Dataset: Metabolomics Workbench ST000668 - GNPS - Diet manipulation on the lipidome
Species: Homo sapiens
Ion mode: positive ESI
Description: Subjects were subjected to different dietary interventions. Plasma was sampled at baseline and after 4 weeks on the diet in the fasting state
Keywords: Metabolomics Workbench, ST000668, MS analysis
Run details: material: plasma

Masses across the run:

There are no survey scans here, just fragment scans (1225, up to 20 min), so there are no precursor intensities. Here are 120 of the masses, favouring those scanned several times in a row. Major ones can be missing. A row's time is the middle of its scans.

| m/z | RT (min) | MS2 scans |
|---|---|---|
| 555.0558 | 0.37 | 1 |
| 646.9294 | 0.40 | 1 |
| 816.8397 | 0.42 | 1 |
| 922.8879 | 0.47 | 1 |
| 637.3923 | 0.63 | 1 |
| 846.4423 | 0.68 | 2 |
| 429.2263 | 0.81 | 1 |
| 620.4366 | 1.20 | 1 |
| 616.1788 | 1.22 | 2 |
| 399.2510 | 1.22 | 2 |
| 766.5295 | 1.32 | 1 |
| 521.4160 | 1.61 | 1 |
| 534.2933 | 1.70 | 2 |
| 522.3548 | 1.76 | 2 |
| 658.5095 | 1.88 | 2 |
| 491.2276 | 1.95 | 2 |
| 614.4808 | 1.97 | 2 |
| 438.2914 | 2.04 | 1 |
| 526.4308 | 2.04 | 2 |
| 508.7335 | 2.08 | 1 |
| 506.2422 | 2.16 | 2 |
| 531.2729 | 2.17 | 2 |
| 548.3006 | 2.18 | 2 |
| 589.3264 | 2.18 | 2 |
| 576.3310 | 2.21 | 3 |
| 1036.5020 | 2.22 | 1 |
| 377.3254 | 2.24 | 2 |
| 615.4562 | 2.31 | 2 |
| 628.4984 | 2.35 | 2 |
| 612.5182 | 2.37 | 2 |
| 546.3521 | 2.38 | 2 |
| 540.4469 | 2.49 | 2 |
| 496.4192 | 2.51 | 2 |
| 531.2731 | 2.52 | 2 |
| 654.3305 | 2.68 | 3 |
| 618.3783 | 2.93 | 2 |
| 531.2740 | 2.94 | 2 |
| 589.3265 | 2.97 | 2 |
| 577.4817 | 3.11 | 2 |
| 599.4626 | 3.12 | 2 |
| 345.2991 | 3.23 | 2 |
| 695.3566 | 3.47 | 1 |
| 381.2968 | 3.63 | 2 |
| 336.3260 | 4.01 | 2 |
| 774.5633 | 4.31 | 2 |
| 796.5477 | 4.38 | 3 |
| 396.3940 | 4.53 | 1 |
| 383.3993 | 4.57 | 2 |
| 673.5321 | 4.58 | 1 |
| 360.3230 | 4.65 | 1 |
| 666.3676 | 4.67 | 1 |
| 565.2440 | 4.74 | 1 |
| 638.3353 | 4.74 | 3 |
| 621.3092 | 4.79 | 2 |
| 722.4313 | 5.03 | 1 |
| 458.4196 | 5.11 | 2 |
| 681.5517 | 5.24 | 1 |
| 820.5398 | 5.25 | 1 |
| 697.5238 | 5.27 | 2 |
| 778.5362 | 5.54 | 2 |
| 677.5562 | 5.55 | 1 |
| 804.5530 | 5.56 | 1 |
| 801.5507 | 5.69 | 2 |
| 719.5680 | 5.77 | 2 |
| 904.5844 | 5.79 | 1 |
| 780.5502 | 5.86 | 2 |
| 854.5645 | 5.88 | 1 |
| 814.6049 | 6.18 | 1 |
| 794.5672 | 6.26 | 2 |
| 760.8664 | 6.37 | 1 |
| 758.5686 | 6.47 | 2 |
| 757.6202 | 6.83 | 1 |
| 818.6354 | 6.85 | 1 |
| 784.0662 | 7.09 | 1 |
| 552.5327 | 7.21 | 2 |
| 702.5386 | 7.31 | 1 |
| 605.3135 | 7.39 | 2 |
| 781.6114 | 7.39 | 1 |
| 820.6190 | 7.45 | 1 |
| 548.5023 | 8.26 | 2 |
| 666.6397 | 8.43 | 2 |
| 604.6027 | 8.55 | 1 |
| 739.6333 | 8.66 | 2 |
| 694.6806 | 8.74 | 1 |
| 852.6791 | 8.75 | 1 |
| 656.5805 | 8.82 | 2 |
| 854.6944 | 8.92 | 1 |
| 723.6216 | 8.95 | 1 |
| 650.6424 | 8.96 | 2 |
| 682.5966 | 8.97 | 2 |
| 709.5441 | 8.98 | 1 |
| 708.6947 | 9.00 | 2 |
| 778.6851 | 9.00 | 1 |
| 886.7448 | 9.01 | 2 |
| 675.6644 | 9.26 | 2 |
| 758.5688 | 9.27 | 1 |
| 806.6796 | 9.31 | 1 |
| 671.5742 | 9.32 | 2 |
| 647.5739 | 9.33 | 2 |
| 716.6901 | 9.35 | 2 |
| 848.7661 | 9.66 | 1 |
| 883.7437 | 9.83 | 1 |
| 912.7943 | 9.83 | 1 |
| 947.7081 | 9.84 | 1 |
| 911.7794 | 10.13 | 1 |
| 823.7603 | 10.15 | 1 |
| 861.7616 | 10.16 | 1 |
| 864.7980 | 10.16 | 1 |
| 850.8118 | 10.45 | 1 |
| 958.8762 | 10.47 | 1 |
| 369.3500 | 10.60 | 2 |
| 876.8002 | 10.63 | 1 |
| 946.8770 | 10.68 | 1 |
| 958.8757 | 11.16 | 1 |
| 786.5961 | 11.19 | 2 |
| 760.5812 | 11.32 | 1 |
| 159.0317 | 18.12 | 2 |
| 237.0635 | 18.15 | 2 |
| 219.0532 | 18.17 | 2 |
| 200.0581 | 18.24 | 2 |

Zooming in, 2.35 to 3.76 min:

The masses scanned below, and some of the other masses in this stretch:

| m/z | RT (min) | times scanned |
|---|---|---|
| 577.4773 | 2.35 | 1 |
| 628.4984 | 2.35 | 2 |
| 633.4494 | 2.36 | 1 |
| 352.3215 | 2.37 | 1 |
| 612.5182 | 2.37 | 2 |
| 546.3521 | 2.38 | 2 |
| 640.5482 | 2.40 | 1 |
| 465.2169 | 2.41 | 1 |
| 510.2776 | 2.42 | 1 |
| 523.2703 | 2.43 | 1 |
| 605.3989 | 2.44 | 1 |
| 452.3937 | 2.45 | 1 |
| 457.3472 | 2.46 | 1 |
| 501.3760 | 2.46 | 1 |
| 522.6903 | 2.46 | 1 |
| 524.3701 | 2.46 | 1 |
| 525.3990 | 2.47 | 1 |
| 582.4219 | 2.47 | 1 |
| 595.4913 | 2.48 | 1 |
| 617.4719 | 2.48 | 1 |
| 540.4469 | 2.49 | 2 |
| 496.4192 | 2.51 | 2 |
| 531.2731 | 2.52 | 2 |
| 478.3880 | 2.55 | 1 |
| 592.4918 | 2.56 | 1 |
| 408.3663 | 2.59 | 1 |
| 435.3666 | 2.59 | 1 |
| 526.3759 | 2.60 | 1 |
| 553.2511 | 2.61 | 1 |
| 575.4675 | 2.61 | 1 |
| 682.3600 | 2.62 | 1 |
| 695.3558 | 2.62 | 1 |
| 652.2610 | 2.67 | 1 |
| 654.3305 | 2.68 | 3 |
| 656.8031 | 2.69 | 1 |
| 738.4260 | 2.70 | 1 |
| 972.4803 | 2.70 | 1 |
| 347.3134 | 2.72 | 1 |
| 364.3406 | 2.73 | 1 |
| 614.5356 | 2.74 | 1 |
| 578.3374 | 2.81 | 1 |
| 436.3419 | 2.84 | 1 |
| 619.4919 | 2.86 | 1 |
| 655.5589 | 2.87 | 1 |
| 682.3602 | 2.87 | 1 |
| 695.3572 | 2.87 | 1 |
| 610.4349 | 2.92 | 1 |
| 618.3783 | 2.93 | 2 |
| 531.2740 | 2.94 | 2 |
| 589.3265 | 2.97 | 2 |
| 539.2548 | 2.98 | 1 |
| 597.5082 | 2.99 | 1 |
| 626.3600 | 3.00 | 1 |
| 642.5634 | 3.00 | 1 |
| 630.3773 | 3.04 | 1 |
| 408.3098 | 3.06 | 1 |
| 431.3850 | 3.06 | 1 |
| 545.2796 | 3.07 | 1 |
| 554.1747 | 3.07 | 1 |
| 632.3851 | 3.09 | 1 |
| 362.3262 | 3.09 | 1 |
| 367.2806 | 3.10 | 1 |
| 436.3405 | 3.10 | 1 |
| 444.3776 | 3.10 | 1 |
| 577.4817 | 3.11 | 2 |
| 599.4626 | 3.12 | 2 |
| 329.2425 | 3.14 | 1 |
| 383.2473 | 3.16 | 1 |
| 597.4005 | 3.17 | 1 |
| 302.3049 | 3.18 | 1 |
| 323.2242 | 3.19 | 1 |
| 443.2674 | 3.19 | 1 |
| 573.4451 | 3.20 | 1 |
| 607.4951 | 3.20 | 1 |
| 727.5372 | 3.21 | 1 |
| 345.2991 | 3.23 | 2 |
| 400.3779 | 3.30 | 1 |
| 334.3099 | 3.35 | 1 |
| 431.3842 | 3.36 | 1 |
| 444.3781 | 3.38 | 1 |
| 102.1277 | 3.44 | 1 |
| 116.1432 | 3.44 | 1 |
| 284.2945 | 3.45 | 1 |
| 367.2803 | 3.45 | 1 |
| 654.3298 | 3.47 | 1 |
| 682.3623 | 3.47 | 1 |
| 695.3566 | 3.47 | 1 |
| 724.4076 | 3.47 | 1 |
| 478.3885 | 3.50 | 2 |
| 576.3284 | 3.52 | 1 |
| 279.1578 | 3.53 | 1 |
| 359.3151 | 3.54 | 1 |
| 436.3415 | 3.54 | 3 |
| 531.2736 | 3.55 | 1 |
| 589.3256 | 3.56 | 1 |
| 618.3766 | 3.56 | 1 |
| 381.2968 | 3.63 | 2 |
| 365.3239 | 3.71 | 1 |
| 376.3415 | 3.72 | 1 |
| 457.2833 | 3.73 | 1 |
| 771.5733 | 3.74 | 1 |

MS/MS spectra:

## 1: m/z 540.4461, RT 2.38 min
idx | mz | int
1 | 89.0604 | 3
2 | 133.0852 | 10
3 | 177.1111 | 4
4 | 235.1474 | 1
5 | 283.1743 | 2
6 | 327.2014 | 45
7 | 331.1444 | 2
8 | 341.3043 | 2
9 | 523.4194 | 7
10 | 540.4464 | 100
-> Likely formula C28H58O8 ([M+NH4]+, ion C28H62NO8+). (p = 0.87).
Assigned peaks: m/z 540.4464 precursor | m/z 523.4194 C28H59O8+ loss of NH3 | m/z 327.2014 C14H31O8+
Possible structures for C28H58O8 [M+NH4]+ (probability): CCCCCCCCCCCCCCOCCOCCOCCOCCOCCOCCOCCO (26%) | CCCCCCCCCCCCC(C)OCCOCCOCCOCCOCCOCCOCCO (in silico) (6%) | something else (68%)

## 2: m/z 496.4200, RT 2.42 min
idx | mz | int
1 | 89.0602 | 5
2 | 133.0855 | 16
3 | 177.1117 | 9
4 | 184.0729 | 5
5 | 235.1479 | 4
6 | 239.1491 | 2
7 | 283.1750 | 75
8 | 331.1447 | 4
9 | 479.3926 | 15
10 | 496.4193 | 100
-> Likely formula C26H54O7 ([M+NH4]+, ion C26H58NO7+). (p = 0.99). Likely class: Organooxygen compounds.
Assigned peaks: m/z 496.4193 precursor | m/z 479.3926 C26H55O7+ loss of NH3 | m/z 283.1750 C12H27O7+

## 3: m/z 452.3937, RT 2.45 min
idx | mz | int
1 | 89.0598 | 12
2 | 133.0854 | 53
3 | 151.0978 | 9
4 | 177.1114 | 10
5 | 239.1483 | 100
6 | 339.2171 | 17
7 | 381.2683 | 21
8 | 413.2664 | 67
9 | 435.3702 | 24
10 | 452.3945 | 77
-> Likely formula C24H50O6 ([M+NH4]+, ion C24H54NO6+). A better scan would help confirm this. (p = 0.80).
Assigned peaks: m/z 452.3945 precursor | m/z 435.3702 C24H51O6+ loss of NH3 | m/z 239.1483 C10H23O6+
Possible structures for C24H50O6 [M+NH4]+ (probability): CCCCCCCCCCCCCCOCCOCCOCCOCCOCCO (35%) | something else (65%)

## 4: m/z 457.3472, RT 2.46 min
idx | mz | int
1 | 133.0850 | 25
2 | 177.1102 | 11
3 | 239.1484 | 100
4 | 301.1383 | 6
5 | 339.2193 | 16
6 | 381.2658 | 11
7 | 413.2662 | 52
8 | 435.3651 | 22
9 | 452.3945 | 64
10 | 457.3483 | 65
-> Appears at about the same time as scan 3, and the two masses fit one molecule, C24H50O6, as [M+NH4]+ there and [M+Na]+ here. That would make the ion C24H50NaO6+.

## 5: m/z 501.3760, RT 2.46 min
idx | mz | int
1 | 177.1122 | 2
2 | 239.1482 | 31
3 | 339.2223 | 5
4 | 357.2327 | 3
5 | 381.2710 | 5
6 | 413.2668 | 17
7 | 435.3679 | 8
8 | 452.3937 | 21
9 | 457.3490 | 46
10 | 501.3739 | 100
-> Elutes with scan 2, and together they fit one molecule, C26H54O7, as [M+NH4]+ there and [M+Na]+ here. Tentatively 3,6,9,12,15,18-Hexaoxadotriacontan-1-ol, CCCCCCCCCCCCCCOCCOCCOCCOCCOCCOCCO or a related isomer (C26H54O7, [M+Na]+). A better scan would help confirm this. (p = 0.53).
Assigned peaks: m/z 501.3739 precursor | m/z 435.3679 C24H51O6+ loss of C2H3NaO | m/z 239.1482 C10H23O6+

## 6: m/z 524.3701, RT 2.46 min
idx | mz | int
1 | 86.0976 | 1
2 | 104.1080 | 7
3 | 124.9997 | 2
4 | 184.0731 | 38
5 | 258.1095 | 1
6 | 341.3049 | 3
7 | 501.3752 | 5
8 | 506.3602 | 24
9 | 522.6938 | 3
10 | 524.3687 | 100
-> lysophosphatidylcholine; LPC 18:0; C26H54NO7P; [M+H]+.
Assigned peaks: m/z 524.3687 precursor | m/z 506.3602 C26H53NO6P+ loss of H2O | m/z 341.3049 C21H41O3+ | m/z 184.0731 C5H15NO4P+ | m/z 124.9997 C2H6O4P+ | m/z 104.1080 C5H14NO+

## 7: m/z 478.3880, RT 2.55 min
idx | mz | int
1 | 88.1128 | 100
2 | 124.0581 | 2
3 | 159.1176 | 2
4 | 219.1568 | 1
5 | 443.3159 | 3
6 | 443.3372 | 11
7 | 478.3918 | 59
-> Ion formula probably C29H52NO4+. A better scan would help confirm this. (p = 0.72).
Assigned peaks: m/z 478.3918 precursor | m/z 88.1128 C5H14N+

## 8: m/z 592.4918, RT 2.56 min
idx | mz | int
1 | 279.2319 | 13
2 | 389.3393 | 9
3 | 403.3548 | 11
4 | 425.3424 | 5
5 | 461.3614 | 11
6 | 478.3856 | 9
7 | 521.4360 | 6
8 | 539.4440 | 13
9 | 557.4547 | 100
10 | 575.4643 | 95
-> Likely formula C36H62O5 ([M+NH4]+, ion C36H66NO5+). (p = 0.91).
Assigned peaks: m/z 575.4643 C36H63O5+ loss of NH3 | m/z 557.4547 C36H61O4+ loss of H2O + NH3 | m/z 539.4440 C36H59O3+ loss of 2 H2O + NH3 | m/z 521.4360 C36H57O2+ | m/z 478.3856 C29H52NO4+ | m/z 461.3614 C29H49O4+ | m/z 403.3548 C27H47O2+ | m/z 389.3393 C26H45O2+ | m/z 279.2319 C18H31O2+

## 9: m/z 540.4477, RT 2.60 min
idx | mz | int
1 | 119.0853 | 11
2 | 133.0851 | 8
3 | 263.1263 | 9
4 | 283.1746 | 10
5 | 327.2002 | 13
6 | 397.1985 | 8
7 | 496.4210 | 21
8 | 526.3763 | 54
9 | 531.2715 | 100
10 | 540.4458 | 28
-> Ion formula probably C28H62NO8+. A better scan would help confirm this. Much of the strong signal is not assigned to this ion.

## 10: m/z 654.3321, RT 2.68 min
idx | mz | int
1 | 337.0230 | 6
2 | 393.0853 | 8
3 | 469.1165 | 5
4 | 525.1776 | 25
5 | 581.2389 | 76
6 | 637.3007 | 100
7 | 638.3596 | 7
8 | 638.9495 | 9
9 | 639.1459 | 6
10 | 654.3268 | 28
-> [M+NH4]+ of C33H50O8P2; best candidate, uncertain: CC(C)(C)c1ccc(OP2(=O)OCC3(CO2)COP(=O)(Oc2ccc(C(C)(C)C)cc2C(C)(C)C)OC3)c(C(C)(C)C)c1. (p = 0.62).
Assigned peaks: m/z 654.3268 precursor | m/z 637.3007 C33H51O8P2+ loss of NH3 | m/z 581.2389 C29H43O8P2+ loss of C4H11N | m/z 525.1776 C25H35O8P2+ | m/z 469.1165 C21H27O8P2+ | m/z 393.0853 C15H23O8P2+ | m/z 337.0230 C11H15O8P2+
Possible structures for C33H50O8P2 [M+NH4]+ (probability): CC(C)(C)c1ccc(OP2(=O)OCC3(CO2)COP(=O)(Oc2ccc(C(C)(C)C)cc2C(C)(C)C)OC3)c(C(C)(C)C)c1 (62%) | something else (38%)

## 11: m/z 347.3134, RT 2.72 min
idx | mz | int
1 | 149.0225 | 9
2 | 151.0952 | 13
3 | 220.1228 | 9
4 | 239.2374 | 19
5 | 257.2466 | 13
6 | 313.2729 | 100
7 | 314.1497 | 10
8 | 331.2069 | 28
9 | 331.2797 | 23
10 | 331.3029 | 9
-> Composition C20H43O4+; not identified further. This ion alone may not settle the call. (p = 0.93).
Assigned peaks: m/z 313.2729 C19H37O3+ | m/z 257.2466 C16H33O2+ loss of C4H10O2

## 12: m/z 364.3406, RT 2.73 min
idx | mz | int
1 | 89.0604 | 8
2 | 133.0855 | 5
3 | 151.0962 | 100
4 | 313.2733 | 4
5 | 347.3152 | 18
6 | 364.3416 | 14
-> Likely 2-[2-(2-tetradecoxyethoxy)ethoxy]ethanol, CCCCCCCCCCCCCCOCCOCCOCCO or a close isomer (C20H42O4, [M+NH4]+). (p = 0.72). Likely class: Organooxygen compounds.
Assigned peaks: m/z 364.3416 precursor | m/z 347.3152 C20H43O4+ loss of NH3 | m/z 151.0962 C6H15O4+

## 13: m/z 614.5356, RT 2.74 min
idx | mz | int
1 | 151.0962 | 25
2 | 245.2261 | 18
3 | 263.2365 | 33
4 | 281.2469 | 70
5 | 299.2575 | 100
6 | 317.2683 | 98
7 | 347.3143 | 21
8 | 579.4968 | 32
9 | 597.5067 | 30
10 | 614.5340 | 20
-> Composition C36H72NO6+; not identified further. (p = 0.95).
Assigned peaks: m/z 614.5340 precursor | m/z 597.5067 C36H69O6+ loss of NH3 | m/z 579.4968 C36H67O5+ loss of H2O + NH3 | m/z 347.3143 C20H43O4+ | m/z 317.2683 C18H37O4+ | m/z 299.2575 C18H35O3+ | m/z 281.2469 C18H33O2+ | m/z 263.2365 C18H31O+ | m/z 245.2261 C18H29+ | m/z 151.0962 C6H15O4+

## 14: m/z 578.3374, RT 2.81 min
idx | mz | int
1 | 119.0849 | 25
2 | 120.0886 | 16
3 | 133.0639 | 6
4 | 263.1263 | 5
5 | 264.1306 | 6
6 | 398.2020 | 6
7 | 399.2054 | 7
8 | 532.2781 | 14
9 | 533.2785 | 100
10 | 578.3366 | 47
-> Neutral losses: C2H7N to 533.2785. Fragments with one fitting formula: 119.0849 C9H11+. No formula scored well. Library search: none.

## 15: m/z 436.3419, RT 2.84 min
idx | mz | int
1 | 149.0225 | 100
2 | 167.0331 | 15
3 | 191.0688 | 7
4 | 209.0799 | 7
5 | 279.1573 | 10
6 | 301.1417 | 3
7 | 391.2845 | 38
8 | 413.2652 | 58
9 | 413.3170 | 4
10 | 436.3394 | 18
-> Likely formula C26H42O4 ([M+NH4]+, ion C26H46NO4+). (p = 0.82). Likely class: Benzene and substituted derivatives. A better scan would help confirm this.
Assigned peaks: m/z 436.3394 precursor | m/z 391.2845 C24H39O4+ loss of C2H7N | m/z 279.1573 C16H23O4+ | m/z 209.0799 C11H13O4+ | m/z 191.0688 C11H11O3+ | m/z 167.0331 C8H7O4+ | m/z 149.0225 C8H5O3+

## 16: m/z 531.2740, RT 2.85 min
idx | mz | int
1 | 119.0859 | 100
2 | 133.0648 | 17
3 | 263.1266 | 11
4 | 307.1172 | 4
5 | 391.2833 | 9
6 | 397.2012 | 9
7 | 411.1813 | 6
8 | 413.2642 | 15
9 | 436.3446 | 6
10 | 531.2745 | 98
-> Ion formula probably C33H39O6+. This ion alone may not settle the call. (p = 0.50).
Assigned peaks: m/z 531.2745 precursor | m/z 411.1813 C24H27O6+ | m/z 397.2012 C24H29O5+ | m/z 307.1172 C16H19O6+ | m/z 263.1266 C15H19O4+ | m/z 133.0648 C9H9O+ | m/z 119.0859 C9H11+

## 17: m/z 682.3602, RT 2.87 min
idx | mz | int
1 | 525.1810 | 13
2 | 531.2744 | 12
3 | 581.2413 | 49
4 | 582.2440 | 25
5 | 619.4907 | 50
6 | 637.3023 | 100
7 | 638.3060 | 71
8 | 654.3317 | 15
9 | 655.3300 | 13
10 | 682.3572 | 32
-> Neutral losses: C2H4 to 654.3317, C2H7N to 637.3023. No formula scored well. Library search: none.

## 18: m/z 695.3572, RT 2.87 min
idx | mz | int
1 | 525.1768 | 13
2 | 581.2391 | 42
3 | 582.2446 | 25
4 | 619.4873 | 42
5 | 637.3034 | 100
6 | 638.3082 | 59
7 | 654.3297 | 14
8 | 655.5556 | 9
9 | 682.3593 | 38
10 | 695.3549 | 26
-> Ion formula probably C35H57N2O8P2+. This ion alone may not settle the call. (p = 0.57).
Assigned peaks: m/z 695.3549 precursor | m/z 654.3297 C33H54NO8P2+ loss of C2H3N | m/z 638.3082 C33H52O8P2+• | m/z 637.3034 C33H51O8P2+ loss of C2H6N2 | m/z 581.2391 C29H43O8P2+ | m/z 525.1768 C25H35O8P2+

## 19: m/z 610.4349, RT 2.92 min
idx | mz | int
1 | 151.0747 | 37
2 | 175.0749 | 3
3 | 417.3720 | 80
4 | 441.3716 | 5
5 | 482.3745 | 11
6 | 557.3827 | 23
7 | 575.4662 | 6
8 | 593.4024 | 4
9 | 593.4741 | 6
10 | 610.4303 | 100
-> Likely formula C34H56O8 ([M+NH4]+, ion C34H60NO8+). (p = 1.00). Likely class: Prenol lipids.
Assigned peaks: m/z 610.4303 precursor | m/z 593.4024 C34H57O8+ loss of NH3 | m/z 557.3827 C34H53O6+ loss of 2 H2O + NH3 | m/z 482.3745 C32H50O3+• | m/z 441.3716 C30H49O2+ | m/z 417.3720 C28H49O2+ | m/z 151.0747 C9H11O2+
Possible structures for C34H56O8 [M+NH4]+ (probability): Cc1c(OC2OC(C(=O)O)C(O)C(O)C2O)cc2c(c1C)OC(C)(CCCC(C)CCCC(C)CCCC(C)C)CC2 (in silico) (19%) | something else (81%)

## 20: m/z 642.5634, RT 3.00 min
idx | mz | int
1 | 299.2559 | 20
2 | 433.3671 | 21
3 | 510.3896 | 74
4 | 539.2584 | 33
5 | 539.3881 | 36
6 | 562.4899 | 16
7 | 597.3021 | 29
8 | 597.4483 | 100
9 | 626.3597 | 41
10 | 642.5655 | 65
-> Ion formula probably C38H76NO6+. Much of the strong signal is not assigned to this ion.

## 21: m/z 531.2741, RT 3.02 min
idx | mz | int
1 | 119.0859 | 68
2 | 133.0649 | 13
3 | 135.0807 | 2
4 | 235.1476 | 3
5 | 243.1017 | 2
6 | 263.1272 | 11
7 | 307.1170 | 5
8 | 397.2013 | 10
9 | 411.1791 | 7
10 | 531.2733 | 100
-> Fragments with one fitting formula: 119.0859 C9H11+. Ranked ion formulas (unconfirmed): C33H39O6+ 0.20. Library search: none.

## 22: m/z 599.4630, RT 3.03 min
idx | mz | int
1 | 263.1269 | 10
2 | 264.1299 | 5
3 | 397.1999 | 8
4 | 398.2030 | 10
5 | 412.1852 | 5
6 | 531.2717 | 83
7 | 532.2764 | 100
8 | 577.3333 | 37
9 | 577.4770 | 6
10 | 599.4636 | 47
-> Ion formula probably C36H64NaO5+. This ion alone may not settle the call. Much of the strong signal is not assigned to this ion.

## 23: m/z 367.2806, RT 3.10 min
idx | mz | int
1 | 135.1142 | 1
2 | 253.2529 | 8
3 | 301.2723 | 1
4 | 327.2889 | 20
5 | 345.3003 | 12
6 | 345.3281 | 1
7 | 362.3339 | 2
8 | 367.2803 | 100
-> Ion formula probably C20H40NaO4+. (p = 0.60).
Assigned peaks: m/z 367.2803 precursor | m/z 327.2889 C20H39O3+ loss of HNaO | m/z 301.2723 C18H37O3+ loss of C2H3NaO | m/z 253.2529 C17H33O+

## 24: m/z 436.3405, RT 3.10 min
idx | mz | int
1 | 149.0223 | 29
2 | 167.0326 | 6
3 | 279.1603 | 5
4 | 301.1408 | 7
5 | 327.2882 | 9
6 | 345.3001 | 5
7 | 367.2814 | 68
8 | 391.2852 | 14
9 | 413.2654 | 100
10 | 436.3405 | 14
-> Ion formula probably C26H46NO4+.

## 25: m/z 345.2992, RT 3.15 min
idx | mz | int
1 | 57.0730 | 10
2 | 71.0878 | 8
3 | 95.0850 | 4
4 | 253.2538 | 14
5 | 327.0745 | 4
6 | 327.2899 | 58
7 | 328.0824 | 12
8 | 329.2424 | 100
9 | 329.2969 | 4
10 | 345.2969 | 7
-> Composition C20H41O4+; not identified further. A better scan would help confirm this. Much of the strong signal is not assigned to this ion.

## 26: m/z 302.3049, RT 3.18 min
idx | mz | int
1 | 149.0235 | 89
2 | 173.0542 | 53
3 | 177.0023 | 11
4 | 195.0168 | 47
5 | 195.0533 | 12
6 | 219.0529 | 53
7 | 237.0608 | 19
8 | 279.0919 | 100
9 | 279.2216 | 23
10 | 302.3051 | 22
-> Ion formula probably C18H40NO2+. A better scan would help confirm this. Much of the strong signal is not assigned to this ion.

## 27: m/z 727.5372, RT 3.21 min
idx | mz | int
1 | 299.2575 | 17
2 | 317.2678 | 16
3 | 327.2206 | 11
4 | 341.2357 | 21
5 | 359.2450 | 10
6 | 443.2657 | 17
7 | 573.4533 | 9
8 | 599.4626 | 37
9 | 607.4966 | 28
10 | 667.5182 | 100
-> Neutral losses: C2H4O2 to 667.5182. Ranked ion formulas (unconfirmed): C40H76N2O7P+ 0.17. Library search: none.

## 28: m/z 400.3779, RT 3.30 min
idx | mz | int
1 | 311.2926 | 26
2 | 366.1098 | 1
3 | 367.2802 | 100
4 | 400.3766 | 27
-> Composition C24H50NO3+; not identified further. Much of the strong signal is not assigned to this ion.

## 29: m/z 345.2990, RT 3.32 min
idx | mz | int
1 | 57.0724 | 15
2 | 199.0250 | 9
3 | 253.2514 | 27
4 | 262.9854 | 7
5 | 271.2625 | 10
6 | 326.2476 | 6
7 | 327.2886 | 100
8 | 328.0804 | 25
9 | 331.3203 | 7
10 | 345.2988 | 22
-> A weak lead: MG 17:0, C20H40O4, [M+H]+. A better scan would help confirm this. (p = 0.69).
Assigned peaks: m/z 345.2988 precursor | m/z 327.2886 C20H39O3+ loss of H2O | m/z 271.2625 C17H35O2+ loss of C3H6O2 | m/z 253.2514 C17H33O+ loss of C3H8O3

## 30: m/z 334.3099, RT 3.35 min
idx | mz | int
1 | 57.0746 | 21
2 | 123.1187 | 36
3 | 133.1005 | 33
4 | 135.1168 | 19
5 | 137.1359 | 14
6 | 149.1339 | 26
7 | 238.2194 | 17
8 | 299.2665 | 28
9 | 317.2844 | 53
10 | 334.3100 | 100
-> Composition C22H40NO+; not identified further.

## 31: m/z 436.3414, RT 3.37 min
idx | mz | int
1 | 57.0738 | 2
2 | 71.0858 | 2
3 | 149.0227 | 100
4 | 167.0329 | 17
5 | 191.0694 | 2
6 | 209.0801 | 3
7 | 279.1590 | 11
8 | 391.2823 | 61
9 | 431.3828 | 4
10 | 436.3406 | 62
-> Likely formula C26H42O4 ([M+NH4]+, ion C26H46NO4+). (p = 0.94). Likely class: Benzene and substituted derivatives.
Assigned peaks: m/z 436.3406 precursor | m/z 391.2823 C24H39O4+ loss of C2H7N | m/z 279.1590 C16H23O4+ | m/z 167.0329 C8H7O4+ | m/z 149.0227 C8H5O3+

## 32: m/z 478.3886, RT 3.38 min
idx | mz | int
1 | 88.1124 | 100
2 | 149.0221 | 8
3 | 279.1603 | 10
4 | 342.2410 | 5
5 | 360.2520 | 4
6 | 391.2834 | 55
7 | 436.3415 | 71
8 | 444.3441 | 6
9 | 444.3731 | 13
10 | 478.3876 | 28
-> Ion formula probably C29H52NO4+. (p = 0.83).
Assigned peaks: m/z 478.3876 precursor | m/z 444.3441 C28H46NO3+ | m/z 436.3415 C26H46NO4+ loss of C3H6 | m/z 391.2834 C24H39O4+ loss of C5H13N | m/z 279.1603 C16H23O4+ | m/z 88.1124 C5H14N+

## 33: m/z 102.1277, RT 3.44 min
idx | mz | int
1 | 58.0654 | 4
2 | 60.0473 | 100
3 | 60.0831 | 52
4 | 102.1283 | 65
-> Ion formula probably C6H16N+. Much of the strong signal is not assigned to this ion.

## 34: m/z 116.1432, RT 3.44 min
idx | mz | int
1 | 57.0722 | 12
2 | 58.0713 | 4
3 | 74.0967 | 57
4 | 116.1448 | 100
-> Likely formula C7H17N ([M+H]+, ion C7H18N+). (p = 0.95). Likely class: Organonitrogen compounds.
Assigned peaks: m/z 74.0967 C4H12N+ loss of C3H6
Possible structures for C7H17N [M+H]+ (probability): Butylisopropylamine, CCCCNC(C)C (27%) | Heptylamine, CCCCCCCN (9%) | 3,4-dimethylpentan-2-amine, CC(C)C(C)C(C)N (7%) | something else (57%)

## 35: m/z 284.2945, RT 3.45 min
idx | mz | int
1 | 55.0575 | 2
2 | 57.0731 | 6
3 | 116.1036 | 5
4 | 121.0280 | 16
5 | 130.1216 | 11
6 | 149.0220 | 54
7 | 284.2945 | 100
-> Likely formula C18H37NO ([M+H]+, ion C18H38NO+).

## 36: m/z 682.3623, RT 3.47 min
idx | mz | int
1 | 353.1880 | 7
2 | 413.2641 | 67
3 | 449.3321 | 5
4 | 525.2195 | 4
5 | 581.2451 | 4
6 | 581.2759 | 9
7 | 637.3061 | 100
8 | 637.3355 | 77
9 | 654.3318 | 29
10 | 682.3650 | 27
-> Neutral losses: C2H4 to 654.3318, C2H7N to 637.3061. No formula scored well. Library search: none.

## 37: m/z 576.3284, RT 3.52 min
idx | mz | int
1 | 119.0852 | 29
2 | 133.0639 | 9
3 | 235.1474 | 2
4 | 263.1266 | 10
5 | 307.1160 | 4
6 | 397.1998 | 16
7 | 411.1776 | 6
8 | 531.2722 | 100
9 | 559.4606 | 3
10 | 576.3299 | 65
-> Neutral losses: C2H7N to 531.2722. Fragments with one fitting formula: 119.0852 C9H11+. Ranked ion formulas (unconfirmed): C28H51NO9P+ 0.40; C35H46NO6+ 0.15. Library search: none.

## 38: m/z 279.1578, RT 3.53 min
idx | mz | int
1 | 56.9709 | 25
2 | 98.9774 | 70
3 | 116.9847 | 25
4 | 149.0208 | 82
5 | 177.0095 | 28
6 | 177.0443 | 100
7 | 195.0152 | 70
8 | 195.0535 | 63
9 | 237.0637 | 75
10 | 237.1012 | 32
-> Composition C16H23O4+; not identified further. Much of the strong signal is not assigned to this ion.

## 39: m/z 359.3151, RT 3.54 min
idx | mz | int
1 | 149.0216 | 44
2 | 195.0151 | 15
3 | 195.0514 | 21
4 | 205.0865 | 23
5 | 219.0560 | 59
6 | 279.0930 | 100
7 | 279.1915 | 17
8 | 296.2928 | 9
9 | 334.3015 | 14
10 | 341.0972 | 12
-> Ion formula probably C21H43O4+. A better scan would help confirm this. Much of the strong signal is not assigned to this ion.

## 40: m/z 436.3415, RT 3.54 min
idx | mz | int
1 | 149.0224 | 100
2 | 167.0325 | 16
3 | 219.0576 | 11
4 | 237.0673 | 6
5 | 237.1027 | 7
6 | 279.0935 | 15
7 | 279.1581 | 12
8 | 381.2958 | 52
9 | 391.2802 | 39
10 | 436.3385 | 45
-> Composition C26H46NO4+; not identified further. A better scan would help confirm this.

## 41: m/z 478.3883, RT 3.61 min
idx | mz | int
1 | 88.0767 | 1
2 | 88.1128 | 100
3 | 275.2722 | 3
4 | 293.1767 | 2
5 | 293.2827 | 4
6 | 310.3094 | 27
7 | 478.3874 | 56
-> Ion formula probably C29H52NO4+. (p = 0.71). Likely class: Steroids and steroid derivatives.
Assigned peaks: m/z 478.3874 precursor | m/z 310.3094 C20H40NO+ | m/z 88.1128 C5H14N+

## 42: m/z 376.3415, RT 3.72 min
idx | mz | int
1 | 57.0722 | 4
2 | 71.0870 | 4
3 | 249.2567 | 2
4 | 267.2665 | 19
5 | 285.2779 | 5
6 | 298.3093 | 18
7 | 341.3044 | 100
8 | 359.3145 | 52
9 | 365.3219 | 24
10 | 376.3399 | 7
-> Likely formula C21H42O4 ([M+NH4]+, ion C21H46NO4+). (p = 0.98). Likely class: Glycerolipids.
Assigned peaks: m/z 376.3399 precursor | m/z 359.3145 C21H43O4+ loss of NH3 | m/z 341.3044 C21H41O3+ loss of H2O + NH3 | m/z 298.3093 C19H40NO+ loss of C2H6O3 | m/z 285.2779 C18H37O2+ loss of C3H9NO2 | m/z 267.2665 C18H35O+

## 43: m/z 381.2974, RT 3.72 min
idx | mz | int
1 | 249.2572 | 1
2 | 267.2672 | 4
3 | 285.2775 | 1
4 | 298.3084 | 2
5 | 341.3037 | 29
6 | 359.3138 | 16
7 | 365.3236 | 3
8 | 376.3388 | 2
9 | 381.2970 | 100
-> A weak lead: MG 18:0, C21H42O4, [M+Na]+. This ion alone may not settle the call. (p = 0.67).
Assigned peaks: m/z 381.2970 precursor | m/z 341.3037 C21H41O3+ loss of HNaO | m/z 285.2775 C18H37O2+ loss of C3H5NaO2 | m/z 267.2672 C18H35O+

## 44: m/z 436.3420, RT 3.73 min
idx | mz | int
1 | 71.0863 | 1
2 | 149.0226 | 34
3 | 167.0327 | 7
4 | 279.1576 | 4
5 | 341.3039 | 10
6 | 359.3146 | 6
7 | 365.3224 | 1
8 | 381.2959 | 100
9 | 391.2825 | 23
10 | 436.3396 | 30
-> Composition C26H46NO4+; not identified further. A better scan would help confirm this. Much of the strong signal is not assigned to this ion.

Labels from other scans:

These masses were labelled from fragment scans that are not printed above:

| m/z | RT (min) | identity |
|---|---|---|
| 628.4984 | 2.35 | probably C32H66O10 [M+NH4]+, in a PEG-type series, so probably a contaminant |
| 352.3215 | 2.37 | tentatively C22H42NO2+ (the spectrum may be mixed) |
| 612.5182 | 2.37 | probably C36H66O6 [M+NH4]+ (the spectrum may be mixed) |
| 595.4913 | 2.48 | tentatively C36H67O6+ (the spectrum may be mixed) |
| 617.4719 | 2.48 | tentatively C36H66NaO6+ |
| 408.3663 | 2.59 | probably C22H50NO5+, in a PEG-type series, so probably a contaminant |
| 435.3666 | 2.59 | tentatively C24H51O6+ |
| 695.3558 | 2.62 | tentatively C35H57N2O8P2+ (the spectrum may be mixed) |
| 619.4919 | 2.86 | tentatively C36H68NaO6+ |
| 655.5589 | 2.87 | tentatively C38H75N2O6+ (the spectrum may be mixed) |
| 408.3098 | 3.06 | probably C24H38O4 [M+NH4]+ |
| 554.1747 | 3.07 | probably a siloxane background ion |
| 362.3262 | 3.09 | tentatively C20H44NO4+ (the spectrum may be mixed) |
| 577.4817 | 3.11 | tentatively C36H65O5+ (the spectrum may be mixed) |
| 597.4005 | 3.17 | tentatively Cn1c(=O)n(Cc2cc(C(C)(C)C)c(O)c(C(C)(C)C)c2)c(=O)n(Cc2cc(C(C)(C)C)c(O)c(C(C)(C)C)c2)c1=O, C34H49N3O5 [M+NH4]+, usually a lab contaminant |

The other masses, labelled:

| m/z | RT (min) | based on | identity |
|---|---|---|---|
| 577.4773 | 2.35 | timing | probably [M+H-H2O]+ of the molecule that gives 612.5182 (C36H66O6) |
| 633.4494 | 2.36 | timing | probably [M+K]+ of the molecule that gives 612.5182 (C36H66O6) |
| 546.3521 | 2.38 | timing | probably [M+Na]+ of the molecule that gives 524.3701 (LPC 18:0) |
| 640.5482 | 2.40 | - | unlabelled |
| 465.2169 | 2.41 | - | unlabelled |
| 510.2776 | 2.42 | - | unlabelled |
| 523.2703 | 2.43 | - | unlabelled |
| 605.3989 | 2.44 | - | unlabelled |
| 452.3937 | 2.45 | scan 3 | probably C24H50O6 [M+NH4]+, in a PEG-type series, so probably a contaminant |
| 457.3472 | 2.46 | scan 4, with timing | probably [M+Na]+ of the molecule that gives 452.3937 (C24H50O6), in a PEG-type series, so probably a contaminant |
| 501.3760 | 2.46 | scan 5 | tentatively 3,6,9,12,15,18-Hexaoxadotriacontan-1-ol or an isomer, C26H54O7 [M+Na]+, usually a lab contaminant |
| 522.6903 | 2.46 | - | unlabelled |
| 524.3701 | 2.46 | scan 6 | LPC 18:0, C26H54NO7P [M+H]+ |
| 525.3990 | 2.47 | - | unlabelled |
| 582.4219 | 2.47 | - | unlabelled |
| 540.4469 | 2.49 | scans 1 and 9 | probably C28H58O8 [M+NH4]+, in a PEG-type series, so probably a contaminant |
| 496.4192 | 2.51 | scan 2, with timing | probably [M+NH4]+ of the molecule that gives 501.3760 (tentatively 3,6,9,12,15,18-Hexaoxadotriacontan-1-ol or an isomer), usually a lab contaminant |
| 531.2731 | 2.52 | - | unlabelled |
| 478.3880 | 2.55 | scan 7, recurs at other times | tentatively C29H52NO4+ (perhaps background, or a peak's tail) |
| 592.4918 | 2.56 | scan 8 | probably C36H62O5 [M+NH4]+ |
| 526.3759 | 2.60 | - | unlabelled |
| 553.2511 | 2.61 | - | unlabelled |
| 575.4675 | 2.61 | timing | probably [M+H]+ of the molecule that gives 592.4918 (C36H62O5) |
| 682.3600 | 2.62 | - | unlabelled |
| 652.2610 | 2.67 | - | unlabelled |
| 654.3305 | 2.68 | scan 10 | tentatively CC(C)(C)c1ccc(OP2(=O)OCC3(CO2)COP(=O)(Oc2ccc(C(C)(C)C)cc2C(C)(C)C)OC3)c(C(C)(C)C)c1, C33H50O8P2 [M+NH4]+, usually a lab contaminant |
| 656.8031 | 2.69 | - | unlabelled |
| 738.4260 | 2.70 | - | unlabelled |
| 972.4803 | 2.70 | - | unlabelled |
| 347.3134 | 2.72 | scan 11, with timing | probably [M+H]+ of the molecule that gives 364.3406 (likely 2-[2-(2-tetradecoxyethoxy)ethoxy]ethanol or an isomer), usually a lab contaminant |
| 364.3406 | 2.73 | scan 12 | likely 2-[2-(2-tetradecoxyethoxy)ethoxy]ethanol or an isomer, C20H42O4 [M+NH4]+, usually a lab contaminant |
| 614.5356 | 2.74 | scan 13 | C36H72NO6+ |
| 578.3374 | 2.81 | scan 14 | unlabelled |
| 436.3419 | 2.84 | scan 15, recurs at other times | probably C26H42O4 [M+NH4]+ (perhaps background, or a peak's tail) |
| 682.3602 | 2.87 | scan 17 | unlabelled |
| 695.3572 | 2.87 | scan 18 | tentatively C35H57N2O8P2+ |
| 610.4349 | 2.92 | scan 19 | probably C34H56O8 [M+NH4]+ |
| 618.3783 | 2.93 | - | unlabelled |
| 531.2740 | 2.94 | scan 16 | tentatively C33H39O6+ |
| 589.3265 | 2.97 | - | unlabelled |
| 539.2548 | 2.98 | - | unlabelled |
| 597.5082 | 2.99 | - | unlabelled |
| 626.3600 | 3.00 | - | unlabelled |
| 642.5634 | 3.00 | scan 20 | tentatively C38H76NO6+ (the spectrum may be mixed) |
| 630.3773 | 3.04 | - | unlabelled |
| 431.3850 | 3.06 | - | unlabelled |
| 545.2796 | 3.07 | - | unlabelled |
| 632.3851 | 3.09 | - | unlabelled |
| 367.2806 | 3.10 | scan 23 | tentatively C20H40NaO4+ |
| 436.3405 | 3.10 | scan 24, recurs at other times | tentatively C26H46NO4+ (perhaps background, or a peak's tail) |
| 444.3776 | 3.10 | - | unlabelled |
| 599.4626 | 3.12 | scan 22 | tentatively C36H64NaO5+ (the spectrum may be mixed) |
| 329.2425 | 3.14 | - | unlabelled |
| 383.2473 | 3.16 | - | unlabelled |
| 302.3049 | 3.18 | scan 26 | tentatively C18H40NO2+ (the spectrum may be mixed) |
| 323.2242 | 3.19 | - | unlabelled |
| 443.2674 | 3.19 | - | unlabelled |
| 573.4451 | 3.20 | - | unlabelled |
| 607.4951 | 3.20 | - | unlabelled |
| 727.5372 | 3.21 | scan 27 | unlabelled |
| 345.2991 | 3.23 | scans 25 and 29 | tentatively MG 17:0, C20H40O4 [M+H]+ |
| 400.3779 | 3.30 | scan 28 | probably C24H50NO3+ (the spectrum may be mixed) |
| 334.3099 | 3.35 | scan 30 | probably C22H40NO+ |
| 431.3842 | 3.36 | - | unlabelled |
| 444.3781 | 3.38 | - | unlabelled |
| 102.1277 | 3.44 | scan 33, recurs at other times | tentatively C6H16N+ (the spectrum may be mixed) (perhaps background, or a peak's tail) |
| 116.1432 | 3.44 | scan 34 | probably C7H17N [M+H]+ |
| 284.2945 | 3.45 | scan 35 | probably C18H37NO [M+H]+ |
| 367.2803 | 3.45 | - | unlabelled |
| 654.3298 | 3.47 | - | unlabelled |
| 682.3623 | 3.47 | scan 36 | unlabelled |
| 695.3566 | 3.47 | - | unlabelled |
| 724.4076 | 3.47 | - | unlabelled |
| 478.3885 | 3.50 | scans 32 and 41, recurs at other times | tentatively C29H52NO4+ (perhaps background, or a peak's tail) |
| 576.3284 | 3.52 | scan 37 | unlabelled |
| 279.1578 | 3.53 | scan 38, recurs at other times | probably C16H23O4+ (the spectrum may be mixed) (perhaps background, or a peak's tail) |
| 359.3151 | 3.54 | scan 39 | tentatively C21H43O4+ (the spectrum may be mixed) |
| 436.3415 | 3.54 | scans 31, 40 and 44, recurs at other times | probably C26H42O4 [M+NH4]+ (perhaps background, or a peak's tail) |
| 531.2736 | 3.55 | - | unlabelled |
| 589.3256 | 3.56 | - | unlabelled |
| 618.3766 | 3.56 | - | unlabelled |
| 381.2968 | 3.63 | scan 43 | tentatively MG 18:0, C21H42O4 [M+Na]+ |
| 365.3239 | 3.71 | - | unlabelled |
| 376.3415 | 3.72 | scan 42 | probably C21H42O4 [M+NH4]+ |
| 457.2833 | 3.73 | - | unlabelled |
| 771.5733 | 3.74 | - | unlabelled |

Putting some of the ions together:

- At 2.37 min, 3 masses probably come from one molecule, C36H66O6: 612.5182 [M+NH4]+, 633.4494 [M+K]+ and 577.4773 [M+H-H2O]+.
- At 2.45 min, 2 masses probably come from one molecule, C24H50O6, in a PEG-type series, so probably a contaminant: 452.3937 [M+NH4]+ and 457.3472 [M+Na]+.
- At 2.46 min, 2 masses probably come from one molecule, tentatively 3,6,9,12,15,18-Hexaoxadotriacontan-1-ol or an isomer (C26H54O7), usually a lab contaminant: 501.3760 [M+Na]+ and 496.4192 [M+NH4]+.
- At 2.46 min, 2 masses probably come from one molecule, LPC 18:0 (C26H54NO7P): 524.3701 [M+H]+ and 546.3521 [M+Na]+.
- At 2.56 min, 2 masses probably come from one molecule, C36H62O5: 592.4918 [M+NH4]+ and 575.4675 [M+H]+.
- At 2.73 min, 2 masses probably come from one molecule, likely 2-[2-(2-tetradecoxyethoxy)ethoxy]ethanol or an isomer (C20H42O4), usually a lab contaminant: 364.3406 [M+NH4]+ and 347.3134 [M+H]+.